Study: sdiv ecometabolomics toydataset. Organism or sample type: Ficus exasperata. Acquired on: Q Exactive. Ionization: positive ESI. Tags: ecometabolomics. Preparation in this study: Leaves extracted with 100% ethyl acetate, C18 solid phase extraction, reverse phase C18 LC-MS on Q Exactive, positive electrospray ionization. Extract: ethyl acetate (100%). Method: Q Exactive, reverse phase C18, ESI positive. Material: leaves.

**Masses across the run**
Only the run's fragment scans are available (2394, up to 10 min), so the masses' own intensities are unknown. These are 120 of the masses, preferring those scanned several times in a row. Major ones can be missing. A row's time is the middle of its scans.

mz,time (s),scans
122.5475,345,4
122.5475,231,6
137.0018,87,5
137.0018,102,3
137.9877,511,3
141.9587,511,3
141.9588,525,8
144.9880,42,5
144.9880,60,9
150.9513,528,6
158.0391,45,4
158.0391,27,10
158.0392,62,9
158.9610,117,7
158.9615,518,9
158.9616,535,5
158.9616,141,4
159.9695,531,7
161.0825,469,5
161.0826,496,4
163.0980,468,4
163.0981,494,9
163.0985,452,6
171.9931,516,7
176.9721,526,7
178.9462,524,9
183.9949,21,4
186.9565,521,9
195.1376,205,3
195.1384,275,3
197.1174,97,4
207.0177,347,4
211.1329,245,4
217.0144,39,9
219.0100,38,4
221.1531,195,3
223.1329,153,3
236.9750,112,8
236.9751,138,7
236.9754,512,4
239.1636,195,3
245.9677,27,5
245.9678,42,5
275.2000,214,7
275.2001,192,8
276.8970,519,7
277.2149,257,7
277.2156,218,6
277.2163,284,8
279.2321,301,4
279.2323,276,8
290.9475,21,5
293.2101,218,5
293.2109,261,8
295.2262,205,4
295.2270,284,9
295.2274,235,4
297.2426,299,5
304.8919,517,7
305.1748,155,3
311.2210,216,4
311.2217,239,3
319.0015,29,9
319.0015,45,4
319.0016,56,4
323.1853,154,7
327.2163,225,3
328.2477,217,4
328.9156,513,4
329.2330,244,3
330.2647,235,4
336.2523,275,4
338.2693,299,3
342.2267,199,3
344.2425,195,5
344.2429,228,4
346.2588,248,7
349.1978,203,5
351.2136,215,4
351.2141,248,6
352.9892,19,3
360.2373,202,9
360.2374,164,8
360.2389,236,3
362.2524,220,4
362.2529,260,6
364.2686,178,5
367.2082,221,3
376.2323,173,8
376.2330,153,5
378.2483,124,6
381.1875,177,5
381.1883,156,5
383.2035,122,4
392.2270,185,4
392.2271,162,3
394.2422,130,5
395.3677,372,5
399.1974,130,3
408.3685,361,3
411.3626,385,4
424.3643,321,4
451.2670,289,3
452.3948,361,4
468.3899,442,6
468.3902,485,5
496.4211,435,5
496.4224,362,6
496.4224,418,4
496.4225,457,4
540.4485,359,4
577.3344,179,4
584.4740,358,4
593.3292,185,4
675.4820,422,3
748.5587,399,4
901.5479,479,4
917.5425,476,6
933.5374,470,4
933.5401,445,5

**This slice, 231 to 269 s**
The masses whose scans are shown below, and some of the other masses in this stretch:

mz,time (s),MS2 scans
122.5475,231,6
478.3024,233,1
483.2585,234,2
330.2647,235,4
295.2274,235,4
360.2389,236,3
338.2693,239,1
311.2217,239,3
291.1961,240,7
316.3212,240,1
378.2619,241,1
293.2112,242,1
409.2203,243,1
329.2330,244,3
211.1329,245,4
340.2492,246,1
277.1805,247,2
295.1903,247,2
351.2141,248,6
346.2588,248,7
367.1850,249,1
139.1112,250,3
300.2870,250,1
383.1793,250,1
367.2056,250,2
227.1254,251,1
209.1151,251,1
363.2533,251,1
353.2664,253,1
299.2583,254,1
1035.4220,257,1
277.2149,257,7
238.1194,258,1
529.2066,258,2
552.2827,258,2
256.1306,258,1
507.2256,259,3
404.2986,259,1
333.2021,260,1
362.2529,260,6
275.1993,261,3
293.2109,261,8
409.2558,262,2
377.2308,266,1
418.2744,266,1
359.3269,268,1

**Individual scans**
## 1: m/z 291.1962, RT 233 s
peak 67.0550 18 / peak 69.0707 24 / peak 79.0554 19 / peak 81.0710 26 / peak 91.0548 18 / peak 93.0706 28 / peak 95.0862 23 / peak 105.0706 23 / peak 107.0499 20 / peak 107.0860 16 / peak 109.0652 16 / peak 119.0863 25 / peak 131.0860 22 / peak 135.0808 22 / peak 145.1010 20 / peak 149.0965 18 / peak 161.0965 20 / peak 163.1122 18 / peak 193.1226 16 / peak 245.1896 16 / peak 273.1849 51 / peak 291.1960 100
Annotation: Ion formula C18H27O3+; adduct and structure open. (p = 1.00).
Fragment ions: 291.1960 precursor; 273.1849 C18H25O2+ (loss of H2O); 245.1896 C17H25O+ (loss of CH2O2); 193.1226 C12H17O2+ (loss of C6H10O); 163.1122 C11H15O+; 161.0965 C11H13O+; 149.0965 C10H13O+; 145.1010 C11H13+; 135.0808 C9H11O+; 131.0860 C10H11+; 119.0863 C9H11+; 109.0652 C7H9O+; 107.0860 C8H11+; 107.0499 C7H7O+; 105.0706 C8H9+; 95.0862 C7H11+; 93.0706 C7H9+; 91.0548 C7H7+; 81.0710 C6H9+; 79.0554 C6H7+; 69.0707 C5H9+; 67.0550 C5H7+

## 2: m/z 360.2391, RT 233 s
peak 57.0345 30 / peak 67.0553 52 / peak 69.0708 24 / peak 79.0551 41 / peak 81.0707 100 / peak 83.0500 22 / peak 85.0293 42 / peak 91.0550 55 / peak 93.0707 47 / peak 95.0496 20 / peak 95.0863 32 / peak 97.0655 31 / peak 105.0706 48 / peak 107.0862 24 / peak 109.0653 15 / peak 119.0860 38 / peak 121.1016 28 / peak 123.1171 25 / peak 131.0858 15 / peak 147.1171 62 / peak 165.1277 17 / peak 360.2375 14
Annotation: Likely formula C18H30O6 ([M+NH4]+, ion C18H34NO6+). (p = 0.95).
Fragment ions: 360.2375 precursor; 165.1277 C11H17O+; 147.1171 C11H15+; 131.0858 C10H11+; 123.1171 C9H15+; 121.1016 C9H13+; 119.0860 C9H11+; 109.0653 C7H9O+; 107.0862 C8H11+; 105.0706 C8H9+; 97.0655 C6H9O+; 95.0863 C7H11+; 95.0496 C6H7O+; 93.0707 C7H9+; 91.0550 C7H7+; 85.0293 C4H5O2+; 83.0500 C5H7O+; 81.0707 C6H9+; 79.0551 C6H7+; 69.0708 C5H9+; 67.0553 C5H7+; 57.0345 C3H5O+

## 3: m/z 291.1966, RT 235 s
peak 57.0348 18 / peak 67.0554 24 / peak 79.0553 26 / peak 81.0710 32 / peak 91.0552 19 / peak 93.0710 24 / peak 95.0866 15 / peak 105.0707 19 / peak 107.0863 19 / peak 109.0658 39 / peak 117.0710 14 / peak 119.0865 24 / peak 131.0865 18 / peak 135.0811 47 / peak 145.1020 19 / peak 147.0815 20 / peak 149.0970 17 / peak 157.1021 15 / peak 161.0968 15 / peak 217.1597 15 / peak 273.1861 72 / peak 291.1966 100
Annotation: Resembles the [M+H-2H2O]+ spectrum of FA 18:2;O3 (m/z 293.2111); the precursor differs by -H2. That gives C18H27O3+. The formula is firmer than the structure.
Fragment ions: 291.1966 precursor; 273.1861 C18H25O2+ (loss of H2O); 161.0968 C11H13O+; 157.1021 C12H13+; 149.0970 C10H13O+; 147.0815 C10H11O+; 145.1020 C11H13+; 135.0811 C9H11O+; 131.0865 C10H11+; 119.0865 C9H11+; 117.0710 C9H9+; 109.0658 C7H9O+; 107.0863 C8H11+; 105.0707 C8H9+; 95.0866 C7H11+; 93.0710 C7H9+; 91.0552 C7H7+; 81.0710 C6H9+; 79.0553 C6H7+; 67.0554 C5H7+

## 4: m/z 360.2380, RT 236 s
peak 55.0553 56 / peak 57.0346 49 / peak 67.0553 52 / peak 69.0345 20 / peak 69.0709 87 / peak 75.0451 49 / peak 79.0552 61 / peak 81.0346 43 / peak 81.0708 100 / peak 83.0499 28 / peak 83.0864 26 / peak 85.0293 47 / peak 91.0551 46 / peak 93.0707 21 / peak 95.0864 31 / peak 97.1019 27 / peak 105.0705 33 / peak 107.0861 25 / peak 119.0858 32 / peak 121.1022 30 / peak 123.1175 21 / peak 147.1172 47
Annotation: Likely formula C18H30O6 ([M+NH4]+, ion C18H34NO6+). (p = 0.94).
Fragment ions: 147.1172 C11H15+; 123.1175 C9H15+; 121.1022 C9H13+; 119.0858 C9H11+; 107.0861 C8H11+; 105.0705 C8H9+; 97.1019 C7H13+; 95.0864 C7H11+; 93.0707 C7H9+; 91.0551 C7H7+; 85.0293 C4H5O2+; 83.0864 C6H11+; 83.0499 C5H7O+; 81.0708 C6H9+; 81.0346 C5H5O+; 79.0552 C6H7+; 75.0451 C3H7O2+; 69.0709 C5H9+; 69.0345 C4H5O+; 67.0553 C5H7+; 57.0346 C3H5O+; 55.0553 C4H7+

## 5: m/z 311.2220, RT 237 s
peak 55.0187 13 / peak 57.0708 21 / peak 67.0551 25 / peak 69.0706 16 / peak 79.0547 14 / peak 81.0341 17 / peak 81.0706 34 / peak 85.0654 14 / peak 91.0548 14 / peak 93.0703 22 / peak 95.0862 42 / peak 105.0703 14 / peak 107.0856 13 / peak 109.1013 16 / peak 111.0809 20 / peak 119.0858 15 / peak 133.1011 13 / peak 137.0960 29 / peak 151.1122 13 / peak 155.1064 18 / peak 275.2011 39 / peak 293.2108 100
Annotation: Ion formula C18H31O4+; adduct and structure open. (p = 1.00).
Fragment ions: 293.2108 C18H29O3+ (loss of H2O); 275.2011 C18H27O2+ (loss of 2 H2O); 155.1064 C9H15O2+; 151.1122 C10H15O+; 137.0960 C9H13O+; 133.1011 C10H13+; 119.0858 C9H11+; 111.0809 C7H11O+; 109.1013 C8H13+; 107.0856 C8H11+; 105.0703 C8H9+; 95.0862 C7H11+; 93.0703 C7H9+; 91.0548 C7H7+; 85.0654 C5H9O+; 81.0706 C6H9+; 81.0341 C5H5O+; 79.0547 C6H7+; 69.0706 C5H9+; 67.0551 C5H7+; 57.0708 C4H9+; 55.0187 C3H3O+

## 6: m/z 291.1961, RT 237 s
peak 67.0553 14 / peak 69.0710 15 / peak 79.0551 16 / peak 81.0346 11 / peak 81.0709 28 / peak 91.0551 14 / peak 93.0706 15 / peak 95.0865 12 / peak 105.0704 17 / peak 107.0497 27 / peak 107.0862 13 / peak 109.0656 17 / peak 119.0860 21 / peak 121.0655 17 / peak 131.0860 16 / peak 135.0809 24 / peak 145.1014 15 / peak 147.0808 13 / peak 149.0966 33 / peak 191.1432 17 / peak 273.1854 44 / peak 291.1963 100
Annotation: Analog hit: FA 18:3;O2 | [M+H-H2O]+ | delta -2.0157 | -H2. That gives C18H27O3+. The link is tentative.
Fragment ions: 291.1963 precursor; 273.1854 C18H25O2+ (loss of H2O); 149.0966 C10H13O+; 147.0808 C10H11O+; 145.1014 C11H13+; 135.0809 C9H11O+; 131.0860 C10H11+; 121.0655 C8H9O+; 119.0860 C9H11+; 109.0656 C7H9O+; 107.0862 C8H11+; 107.0497 C7H7O+; 105.0704 C8H9+; 95.0865 C7H11+; 93.0706 C7H9+; 91.0551 C7H7+; 81.0709 C6H9+; 81.0346 C5H5O+; 79.0551 C6H7+; 69.0710 C5H9+; 67.0553 C5H7+

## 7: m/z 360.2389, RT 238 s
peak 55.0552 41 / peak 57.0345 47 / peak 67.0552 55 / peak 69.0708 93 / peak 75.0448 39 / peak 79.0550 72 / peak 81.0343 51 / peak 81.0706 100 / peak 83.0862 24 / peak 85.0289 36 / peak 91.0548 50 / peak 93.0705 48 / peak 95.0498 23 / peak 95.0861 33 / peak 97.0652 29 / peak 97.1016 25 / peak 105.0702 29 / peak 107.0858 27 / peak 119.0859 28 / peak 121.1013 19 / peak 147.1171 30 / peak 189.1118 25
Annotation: Likely formula C18H30O6 ([M+NH4]+, ion C18H34NO6+). (p = 0.95).
Fragment ions: 189.1118 C9H17O4+; 147.1171 C11H15+; 121.1013 C9H13+; 119.0859 C9H11+; 107.0858 C8H11+; 105.0702 C8H9+; 97.1016 C7H13+; 97.0652 C6H9O+; 95.0861 C7H11+; 95.0498 C6H7O+; 93.0705 C7H9+; 91.0548 C7H7+; 85.0289 C4H5O2+; 83.0862 C6H11+; 81.0706 C6H9+; 81.0343 C5H5O+; 79.0550 C6H7+; 75.0448 C3H7O2+; 69.0708 C5H9+; 67.0552 C5H7+; 57.0345 C3H5O+; 55.0552 C4H7+

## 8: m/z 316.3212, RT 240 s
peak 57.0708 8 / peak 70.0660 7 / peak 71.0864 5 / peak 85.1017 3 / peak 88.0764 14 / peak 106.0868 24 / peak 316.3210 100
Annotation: Ion formula C19H42NO2+; adduct and structure open. (p = 1.00).
Fragment ions: 316.3210 precursor; 85.1017 C6H13+; 71.0864 C5H11+; 57.0708 C4H9+

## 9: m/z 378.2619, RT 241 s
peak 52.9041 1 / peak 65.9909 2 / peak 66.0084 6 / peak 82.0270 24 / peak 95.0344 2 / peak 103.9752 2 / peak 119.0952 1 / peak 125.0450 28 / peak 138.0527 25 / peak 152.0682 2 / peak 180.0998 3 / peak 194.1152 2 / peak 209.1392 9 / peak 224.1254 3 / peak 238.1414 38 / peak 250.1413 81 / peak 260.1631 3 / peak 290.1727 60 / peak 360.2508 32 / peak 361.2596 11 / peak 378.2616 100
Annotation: Ion formula probably C20H37NNaO4+. Another ion of the same compound would help confirm this. (p = 0.69).
Fragment ions: 378.2616 precursor; 360.2508 C20H35NNaO3+ (loss of H2O); 290.1727 C15H25NNaO3+ (loss of C5H12O); 250.1413 C12H21NNaO3+; 238.1414 C11H21NNaO3+; 224.1254 C10H19NNaO3+; 138.0527 C5H9NNaO2+; 82.0270 C2H5NNaO+

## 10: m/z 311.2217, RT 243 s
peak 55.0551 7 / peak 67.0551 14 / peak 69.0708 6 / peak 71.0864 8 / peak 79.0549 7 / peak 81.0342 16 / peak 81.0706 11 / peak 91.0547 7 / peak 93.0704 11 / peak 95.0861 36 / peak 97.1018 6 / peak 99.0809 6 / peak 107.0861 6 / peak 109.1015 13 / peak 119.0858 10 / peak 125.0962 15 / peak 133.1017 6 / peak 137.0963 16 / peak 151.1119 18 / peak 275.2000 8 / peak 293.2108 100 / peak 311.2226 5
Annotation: Ion formula C18H31O4+; adduct and structure open. (p = 1.00).
Fragment ions: 311.2226 precursor; 293.2108 C18H29O3+ (loss of H2O); 275.2000 C18H27O2+ (loss of 2 H2O); 151.1119 C10H15O+; 137.0963 C9H13O+; 133.1017 C10H13+; 125.0962 C8H13O+; 119.0858 C9H11+; 109.1015 C8H13+; 107.0861 C8H11+; 99.0809 C6H11O+; 97.1018 C7H13+; 95.0861 C7H11+; 93.0704 C7H9+; 91.0547 C7H7+; 81.0706 C6H9+; 81.0342 C5H5O+; 79.0549 C6H7+; 71.0864 C5H11+; 69.0708 C5H9+; 67.0551 C5H7+; 55.0551 C4H7+

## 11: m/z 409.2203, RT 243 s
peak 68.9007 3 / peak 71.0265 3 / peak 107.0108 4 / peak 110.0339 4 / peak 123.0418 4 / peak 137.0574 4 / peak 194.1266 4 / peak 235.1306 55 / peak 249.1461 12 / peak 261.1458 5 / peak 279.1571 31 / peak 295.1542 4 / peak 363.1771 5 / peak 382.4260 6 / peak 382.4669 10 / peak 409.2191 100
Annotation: Tentative formulas, best first: C20H34NaO7+, score 0.26.

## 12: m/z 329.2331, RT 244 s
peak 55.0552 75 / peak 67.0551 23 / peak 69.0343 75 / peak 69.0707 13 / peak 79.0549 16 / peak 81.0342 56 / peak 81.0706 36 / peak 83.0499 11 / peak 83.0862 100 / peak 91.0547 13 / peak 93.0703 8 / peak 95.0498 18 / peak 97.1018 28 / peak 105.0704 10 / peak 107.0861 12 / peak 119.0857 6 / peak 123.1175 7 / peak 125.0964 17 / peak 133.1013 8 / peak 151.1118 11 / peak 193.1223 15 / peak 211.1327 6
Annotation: Likely formula C18H32O5 ([M+H]+, ion C18H33O5+). (p = 0.78).
Fragment ions: 211.1327 C12H19O3+; 151.1118 C10H15O+; 133.1013 C10H13+; 125.0964 C8H13O+; 123.1175 C9H15+; 119.0857 C9H11+; 107.0861 C8H11+; 105.0704 C8H9+; 97.1018 C7H13+; 95.0498 C6H7O+; 93.0703 C7H9+; 91.0547 C7H7+; 83.0862 C6H11+; 83.0499 C5H7O+; 81.0706 C6H9+; 81.0342 C5H5O+; 79.0549 C6H7+; 69.0707 C5H9+; 69.0343 C4H5O+; 67.0551 C5H7+; 55.0552 C4H7+

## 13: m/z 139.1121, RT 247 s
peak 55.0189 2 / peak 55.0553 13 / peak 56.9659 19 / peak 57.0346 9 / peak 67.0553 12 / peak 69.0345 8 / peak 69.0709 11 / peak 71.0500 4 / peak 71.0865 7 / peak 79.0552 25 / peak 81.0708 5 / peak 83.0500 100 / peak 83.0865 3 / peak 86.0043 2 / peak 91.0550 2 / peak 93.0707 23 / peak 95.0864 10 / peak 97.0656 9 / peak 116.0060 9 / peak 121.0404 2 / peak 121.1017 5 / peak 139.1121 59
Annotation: Likely formula C9H14O ([M+H]+, ion C9H15O+). (p = 0.82).
Possible structures for C9H14O [M+H]+ (probability): 2,4-Nonadienal, CCCCC=CC=CC=O, p=0.25; 2-pentylfuran, CCCCCc1ccco1, p=0.09; something else, p=0.66
Fragment ions: 139.1121 precursor; 121.1017 C9H13+ (loss of H2O); 97.0656 C6H9O+ (loss of C3H6); 95.0864 C7H11+ (loss of C2H4O); 93.0707 C7H9+ (loss of C2H6O); 83.0500 C5H7O+ (loss of C4H8); 81.0708 C6H9+ (loss of C3H6O); 79.0552 C6H7+ (loss of C3H8O); 71.0865 C5H11+ (loss of C4H4O); 69.0709 C5H9+ (loss of C4H6O); 69.0345 C4H5O+ (loss of C5H10); 67.0553 C5H7+ (loss of C4H8O); 57.0346 C3H5O+ (loss of C6H10); 55.0553 C4H7+ (loss of C5H8O)

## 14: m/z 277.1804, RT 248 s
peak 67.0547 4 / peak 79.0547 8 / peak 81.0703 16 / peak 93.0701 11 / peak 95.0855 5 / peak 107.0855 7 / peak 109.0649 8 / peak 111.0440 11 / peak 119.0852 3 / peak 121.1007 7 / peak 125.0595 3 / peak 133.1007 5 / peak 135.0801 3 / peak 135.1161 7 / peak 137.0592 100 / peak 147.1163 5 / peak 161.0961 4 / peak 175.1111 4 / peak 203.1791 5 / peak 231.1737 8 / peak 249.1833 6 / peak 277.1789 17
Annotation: Ion formula C17H25O3+; adduct and structure open. (p = 1.00).
Fragment ions: 277.1789 precursor; 249.1833 C16H25O2+ (loss of CO); 231.1737 C16H23O+ (loss of CH2O2); 203.1791 C15H23+ (loss of C2H2O3); 161.0961 C11H13O+; 147.1163 C11H15+; 137.0592 C8H9O2+; 135.1161 C10H15+; 133.1007 C10H13+; 121.1007 C9H13+; 111.0440 C6H7O2+; 109.0649 C7H9O+; 107.0855 C8H11+; 95.0855 C7H11+; 93.0701 C7H9+; 81.0703 C6H9+; 79.0547 C6H7+; 67.0547 C5H7+

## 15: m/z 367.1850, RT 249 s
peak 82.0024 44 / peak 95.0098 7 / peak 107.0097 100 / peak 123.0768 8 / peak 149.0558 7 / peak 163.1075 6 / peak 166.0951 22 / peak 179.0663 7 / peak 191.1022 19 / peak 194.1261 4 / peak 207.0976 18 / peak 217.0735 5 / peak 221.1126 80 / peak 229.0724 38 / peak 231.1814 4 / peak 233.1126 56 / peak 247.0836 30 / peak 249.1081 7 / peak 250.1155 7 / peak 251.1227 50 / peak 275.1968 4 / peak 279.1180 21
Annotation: Ion formula probably C18H32KO5+. Another ion of the same compound would help confirm this.

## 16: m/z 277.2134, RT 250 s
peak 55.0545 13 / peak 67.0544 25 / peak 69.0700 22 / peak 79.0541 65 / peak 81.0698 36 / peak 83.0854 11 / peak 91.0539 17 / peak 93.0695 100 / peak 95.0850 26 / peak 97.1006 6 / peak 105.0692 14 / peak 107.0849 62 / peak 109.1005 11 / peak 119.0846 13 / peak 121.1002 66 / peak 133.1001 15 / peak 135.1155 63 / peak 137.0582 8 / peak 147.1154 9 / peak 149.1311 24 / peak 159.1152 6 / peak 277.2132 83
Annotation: FA 18:3;O, C18H30O3, [M+H-H2O]+ (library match).
Fragment ions: 149.1311 C11H17+; 147.1154 C11H15+; 135.1155 C10H15+; 133.1001 C10H13+; 121.1002 C9H13+; 119.0846 C9H11+; 109.1005 C8H13+; 107.0849 C8H11+; 105.0692 C8H9+; 97.1006 C7H13+; 95.0850 C7H11+; 93.0695 C7H9+; 91.0539 C7H7+; 83.0854 C6H11+; 81.0698 C6H9+; 79.0541 C6H7+; 69.0700 C5H9+; 67.0544 C5H7+; 55.0545 C4H7+

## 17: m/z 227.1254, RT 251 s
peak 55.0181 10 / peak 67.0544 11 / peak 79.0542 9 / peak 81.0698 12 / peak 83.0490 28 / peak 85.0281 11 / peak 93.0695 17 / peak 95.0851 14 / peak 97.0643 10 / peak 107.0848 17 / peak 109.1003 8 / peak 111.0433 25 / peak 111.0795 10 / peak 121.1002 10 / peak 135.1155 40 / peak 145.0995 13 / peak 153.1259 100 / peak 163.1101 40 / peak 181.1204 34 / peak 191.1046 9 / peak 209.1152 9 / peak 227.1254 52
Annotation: Losses from the precursor: CH2O2 to 181.1204, CH2O2 + H2O to 163.1101, C2H2O3 to 153.1259. Tentative formulas, best first: C10H20NaO4+, score 0.12.

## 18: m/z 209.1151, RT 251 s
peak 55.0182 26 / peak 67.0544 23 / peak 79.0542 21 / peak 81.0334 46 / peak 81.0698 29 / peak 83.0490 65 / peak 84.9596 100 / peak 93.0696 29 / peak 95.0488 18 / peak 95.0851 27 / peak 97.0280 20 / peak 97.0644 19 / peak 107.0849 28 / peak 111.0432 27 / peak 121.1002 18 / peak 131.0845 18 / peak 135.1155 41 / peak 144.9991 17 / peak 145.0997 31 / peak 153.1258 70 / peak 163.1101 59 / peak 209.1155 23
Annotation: Ion formula probably C12H17O3+. Another ion of the same compound would help confirm this. (p = 0.84).
Fragment ions: 209.1155 precursor; 145.0997 C11H13+ (loss of CH2O2 + H2O); 135.1155 C10H15+ (loss of C2H2O3); 131.0845 C10H11+ (loss of C2H6O3); 121.1002 C9H13+ (loss of C3H4O3); 111.0432 C6H7O2+ (loss of C6H10O); 107.0849 C8H11+; 97.0644 C6H9O+; 97.0280 C5H5O2+; 95.0851 C7H11+; 95.0488 C6H7O+; 93.0696 C7H9+; 83.0490 C5H7O+; 81.0698 C6H9+; 81.0334 C5H5O+; 79.0542 C6H7+; 67.0544 C5H7+; 55.0182 C3H3O+

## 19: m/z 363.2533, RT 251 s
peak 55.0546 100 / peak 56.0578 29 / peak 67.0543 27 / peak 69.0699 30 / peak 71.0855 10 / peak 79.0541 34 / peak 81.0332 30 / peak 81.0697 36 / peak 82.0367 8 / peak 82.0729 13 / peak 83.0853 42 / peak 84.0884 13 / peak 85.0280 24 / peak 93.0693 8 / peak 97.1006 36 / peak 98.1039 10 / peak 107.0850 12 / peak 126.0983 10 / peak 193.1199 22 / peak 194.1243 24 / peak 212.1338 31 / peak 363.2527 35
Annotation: Ion formula probably C22H35O4+. (p = 0.82).
Fragment ions: 363.2527 precursor; 107.0850 C8H11+; 97.1006 C7H13+; 93.0693 C7H9+; 85.0280 C4H5O2+; 83.0853 C6H11+; 81.0697 C6H9+; 81.0332 C5H5O+; 79.0541 C6H7+; 71.0855 C5H11+; 69.0699 C5H9+; 67.0543 C5H7+; 55.0546 C4H7+

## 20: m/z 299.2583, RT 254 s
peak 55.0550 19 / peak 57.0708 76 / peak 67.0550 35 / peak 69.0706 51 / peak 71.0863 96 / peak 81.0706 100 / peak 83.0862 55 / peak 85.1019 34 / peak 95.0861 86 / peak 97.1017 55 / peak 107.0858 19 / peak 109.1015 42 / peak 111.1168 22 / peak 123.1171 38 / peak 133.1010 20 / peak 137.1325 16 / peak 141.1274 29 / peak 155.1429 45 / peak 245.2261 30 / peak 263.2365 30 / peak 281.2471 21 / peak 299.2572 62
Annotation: Likely formula C18H34O3 ([M+H]+, ion C18H35O3+). (p = 0.84). Class: Fatty Acyls.
Possible structures for C18H34O3 [M+H]+ (probability): 9-Oxooctadecanoic acid, CCCCCCCCCC(=O)CCCCCCCC(=O)O, p=0.46; 10-Oxooctadecanoic acid, CCCCCCCCC(=O)CCCCCCCCC(=O)O, p=0.05; FA 18:1+1O, CCCCCCCCC1OC1CCCCCCCC(=O)O, p=0.04; something else, p=0.45
Fragment ions: 299.2572 precursor; 281.2471 C18H33O2+ (loss of H2O); 263.2365 C18H31O+ (loss of 2 H2O); 245.2261 C18H29+ (loss of 3 H2O); 155.1429 C10H19O+; 141.1274 C9H17O+; 137.1325 C10H17+; 133.1010 C10H13+; 123.1171 C9H15+; 111.1168 C8H15+; 109.1015 C8H13+; 107.0858 C8H11+; 97.1017 C7H13+; 95.0861 C7H11+; 85.1019 C6H13+; 83.0862 C6H11+; 81.0706 C6H9+; 71.0863 C5H11+; 69.0706 C5H9+; 67.0550 C5H7+; 57.0708 C4H9+; 55.0550 C4H7+

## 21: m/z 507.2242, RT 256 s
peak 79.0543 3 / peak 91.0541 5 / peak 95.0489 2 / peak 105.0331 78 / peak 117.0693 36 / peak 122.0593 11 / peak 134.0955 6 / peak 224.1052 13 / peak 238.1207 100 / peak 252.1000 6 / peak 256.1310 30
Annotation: Asperphenamate, C32H30N2O4, [M+H]+, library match (level 2). SMILES O=C(NC(COC(=O)C(Cc1ccccc1)NC(=O)c1ccccc1)Cc1ccccc1)c1ccccc1.
Fragment ions: 256.1310 C16H18NO2+; 252.1000 C16H14NO2+; 134.0955 C9H12N+; 122.0593 C7H8NO+ (*NC(=O)c1ccccc1); 117.0693 C9H9+; 105.0331 C7H5O+ benzoyl; 95.0489 C6H7O+; 91.0541 C7H7+ benzyl/tropylium; 79.0543 C6H7+ (*c1ccccc1)

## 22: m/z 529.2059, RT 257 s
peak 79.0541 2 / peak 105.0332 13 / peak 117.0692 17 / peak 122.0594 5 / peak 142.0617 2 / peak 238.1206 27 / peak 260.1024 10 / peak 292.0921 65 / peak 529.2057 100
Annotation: Appears at about the same time as scan 21, and together they fit one molecule, C32H30N2O4, as [M+H]+ there and [M+Na]+ here. [M+Na]+ of Asperphenamate (C32H30N2O4); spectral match. O=C(NC(COC(=O)C(Cc1ccccc1)NC(=O)c1ccccc1)Cc1ccccc1)c1ccccc1.
Fragment ions: 529.2057 precursor; 292.0921 C16H15NNaO3+; 105.0332 C7H5O+ benzoyl

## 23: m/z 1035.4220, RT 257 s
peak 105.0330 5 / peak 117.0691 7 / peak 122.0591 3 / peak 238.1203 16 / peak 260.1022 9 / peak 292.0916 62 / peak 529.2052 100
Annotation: Appears at about the same time as scan 21, and together they fit one molecule, C32H30N2O4, as [M+H]+ there and [2M+Na]+ here. That would make the ion C64H60N4NaO8+.

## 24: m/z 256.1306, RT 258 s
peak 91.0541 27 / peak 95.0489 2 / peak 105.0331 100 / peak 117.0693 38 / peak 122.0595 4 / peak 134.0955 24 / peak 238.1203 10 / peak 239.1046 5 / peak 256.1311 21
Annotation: Ion formula C16H18NO2+; adduct and structure open. (p = 1.00).
Fragment ions: 256.1311 precursor; 239.1046 C16H15O2+ (loss of NH3); 134.0955 C9H12N+; 117.0693 C9H9+; 105.0331 C7H5O+; 91.0541 C7H7+

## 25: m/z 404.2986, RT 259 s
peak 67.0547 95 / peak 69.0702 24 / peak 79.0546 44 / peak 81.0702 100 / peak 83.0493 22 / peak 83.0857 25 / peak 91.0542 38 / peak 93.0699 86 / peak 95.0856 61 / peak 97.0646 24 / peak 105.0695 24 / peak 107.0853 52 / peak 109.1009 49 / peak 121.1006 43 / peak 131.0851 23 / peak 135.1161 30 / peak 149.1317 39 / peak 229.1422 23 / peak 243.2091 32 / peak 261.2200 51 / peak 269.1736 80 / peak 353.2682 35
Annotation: Likely formula C21H38O6 ([M+NH4]+, ion C21H42NO6+). (p = 0.93).
Fragment ions: 261.2200 C18H29O+; 243.2091 C18H27+; 229.1422 C12H21O4+; 149.1317 C11H17+; 135.1161 C10H15+; 131.0851 C10H11+; 121.1006 C9H13+; 109.1009 C8H13+; 107.0853 C8H11+; 105.0695 C8H9+; 97.0646 C6H9O+; 95.0856 C7H11+; 93.0699 C7H9+; 91.0542 C7H7+; 83.0857 C6H11+; 83.0493 C5H7O+; 81.0702 C6H9+; 79.0546 C6H7+; 69.0702 C5H9+; 67.0547 C5H7+

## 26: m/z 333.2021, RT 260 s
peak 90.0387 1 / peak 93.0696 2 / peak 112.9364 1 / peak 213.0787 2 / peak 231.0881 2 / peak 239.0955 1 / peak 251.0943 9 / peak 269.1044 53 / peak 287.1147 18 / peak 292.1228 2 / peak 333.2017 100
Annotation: Ion formula probably C18H30NaO4+. This scan alone may not settle the call.

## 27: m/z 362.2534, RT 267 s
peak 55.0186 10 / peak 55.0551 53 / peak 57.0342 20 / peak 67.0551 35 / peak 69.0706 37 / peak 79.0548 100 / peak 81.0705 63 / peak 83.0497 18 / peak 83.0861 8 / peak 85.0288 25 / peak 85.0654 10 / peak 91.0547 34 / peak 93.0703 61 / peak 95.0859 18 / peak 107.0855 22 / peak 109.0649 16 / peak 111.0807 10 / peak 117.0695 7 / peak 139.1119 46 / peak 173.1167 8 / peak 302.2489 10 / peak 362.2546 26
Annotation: Ion formula probably C18H36NO6+. (p = 0.70).
Fragment ions: 362.2546 precursor; 173.1167 C9H17O3+; 139.1119 C9H15O+; 117.0695 C9H9+; 111.0807 C7H11O+; 109.0649 C7H9O+; 107.0855 C8H11+; 95.0859 C7H11+; 93.0703 C7H9+; 91.0547 C7H7+; 85.0654 C5H9O+; 85.0288 C4H5O2+; 83.0861 C6H11+; 83.0497 C5H7O+; 81.0705 C6H9+; 79.0548 C6H7+; 69.0706 C5H9+; 67.0551 C5H7+; 57.0342 C3H5O+; 55.0551 C4H7+; 55.0186 C3H3O+

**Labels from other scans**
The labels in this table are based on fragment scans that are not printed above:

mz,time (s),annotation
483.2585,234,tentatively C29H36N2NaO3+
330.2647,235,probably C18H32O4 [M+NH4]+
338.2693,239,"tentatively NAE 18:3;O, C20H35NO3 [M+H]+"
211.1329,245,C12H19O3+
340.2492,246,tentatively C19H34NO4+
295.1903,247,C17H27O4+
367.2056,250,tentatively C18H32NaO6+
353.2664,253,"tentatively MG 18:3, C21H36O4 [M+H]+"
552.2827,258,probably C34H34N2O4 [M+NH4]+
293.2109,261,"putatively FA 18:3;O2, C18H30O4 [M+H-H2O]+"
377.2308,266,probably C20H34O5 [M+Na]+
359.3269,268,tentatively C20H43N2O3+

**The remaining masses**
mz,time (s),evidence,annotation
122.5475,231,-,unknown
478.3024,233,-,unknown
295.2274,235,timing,probably [M+H-H2O]+ of the molecule that gives 330.2647 (C18H32O4)
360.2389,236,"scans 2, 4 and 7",probably C18H30O6 [M+NH4]+
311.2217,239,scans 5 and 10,C18H31O4+
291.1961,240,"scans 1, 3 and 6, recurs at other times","C18H27O3+ (perhaps background, or a peak's tail)"
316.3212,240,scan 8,C19H42NO2+
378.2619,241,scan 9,tentatively C20H37NNaO4+
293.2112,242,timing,probably [M+H-2H2O]+ of the molecule that gives 329.2330 (C18H32O5)
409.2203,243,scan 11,unknown
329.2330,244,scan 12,probably C18H32O5 [M+H]+
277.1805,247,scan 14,C17H25O3+
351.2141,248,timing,probably [M+Na]+ of the molecule that gives 329.2330 (C18H32O5)
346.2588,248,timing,probably [M+NH4]+ of the molecule that gives 329.2330 (C18H32O5)
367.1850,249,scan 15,tentatively C18H32KO5+
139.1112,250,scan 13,probably C9H14O [M+H]+
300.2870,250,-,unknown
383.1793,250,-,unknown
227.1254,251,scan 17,unknown
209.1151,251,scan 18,tentatively C12H17O3+
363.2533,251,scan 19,tentatively C22H35O4+
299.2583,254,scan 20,probably C18H34O3 [M+H]+
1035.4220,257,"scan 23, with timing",probably [2M+Na]+ of the molecule that gives 507.2256 (putatively Asperphenamate)
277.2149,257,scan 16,"putatively FA 18:3;O, C18H30O3 [M+H-H2O]+"
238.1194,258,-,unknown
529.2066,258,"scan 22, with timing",probably [M+Na]+ of the molecule that gives 507.2256 (putatively Asperphenamate)
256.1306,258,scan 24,C16H18NO2+
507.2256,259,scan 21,"putatively Asperphenamate, C32H30N2O4 [M+H]+"
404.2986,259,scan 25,probably C21H38O6 [M+NH4]+
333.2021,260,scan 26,tentatively C18H30NaO4+
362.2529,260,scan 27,tentatively C18H36NO6+
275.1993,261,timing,probably [M+H-2H2O]+ of the molecule that gives 293.2109 (putatively FA 18:3;O2)
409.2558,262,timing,probably [M+Na]+ of the molecule that gives 404.2986 (C21H38O6)
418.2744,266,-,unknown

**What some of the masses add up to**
- At 235 s, 2 masses probably come from one molecule, C18H32O4: 330.2647 [M+NH4]+ and 295.2274 [M+H-H2O]+.
- At 244 s, 4 masses probably come from one molecule, C18H32O5: 329.2330 [M+H]+, 351.2141 [M+Na]+, 346.2588 [M+NH4]+ and 293.2112 [M+H-2H2O]+.
- At 259 s, 3 masses probably come from one molecule, putatively Asperphenamate (C32H30N2O4): 507.2256 [M+H]+, 529.2066 [M+Na]+ and 1035.4220 [2M+Na]+.
- At 259 s, 2 masses probably come from one molecule, C21H38O6: 404.2986 [M+NH4]+ and 409.2558 [M+Na]+.
- At 261 s, 2 masses probably come from one molecule, putatively FA 18:3;O2 (C18H30O4): 293.2109 [M+H-H2O]+ and 275.1993 [M+H-2H2O]+.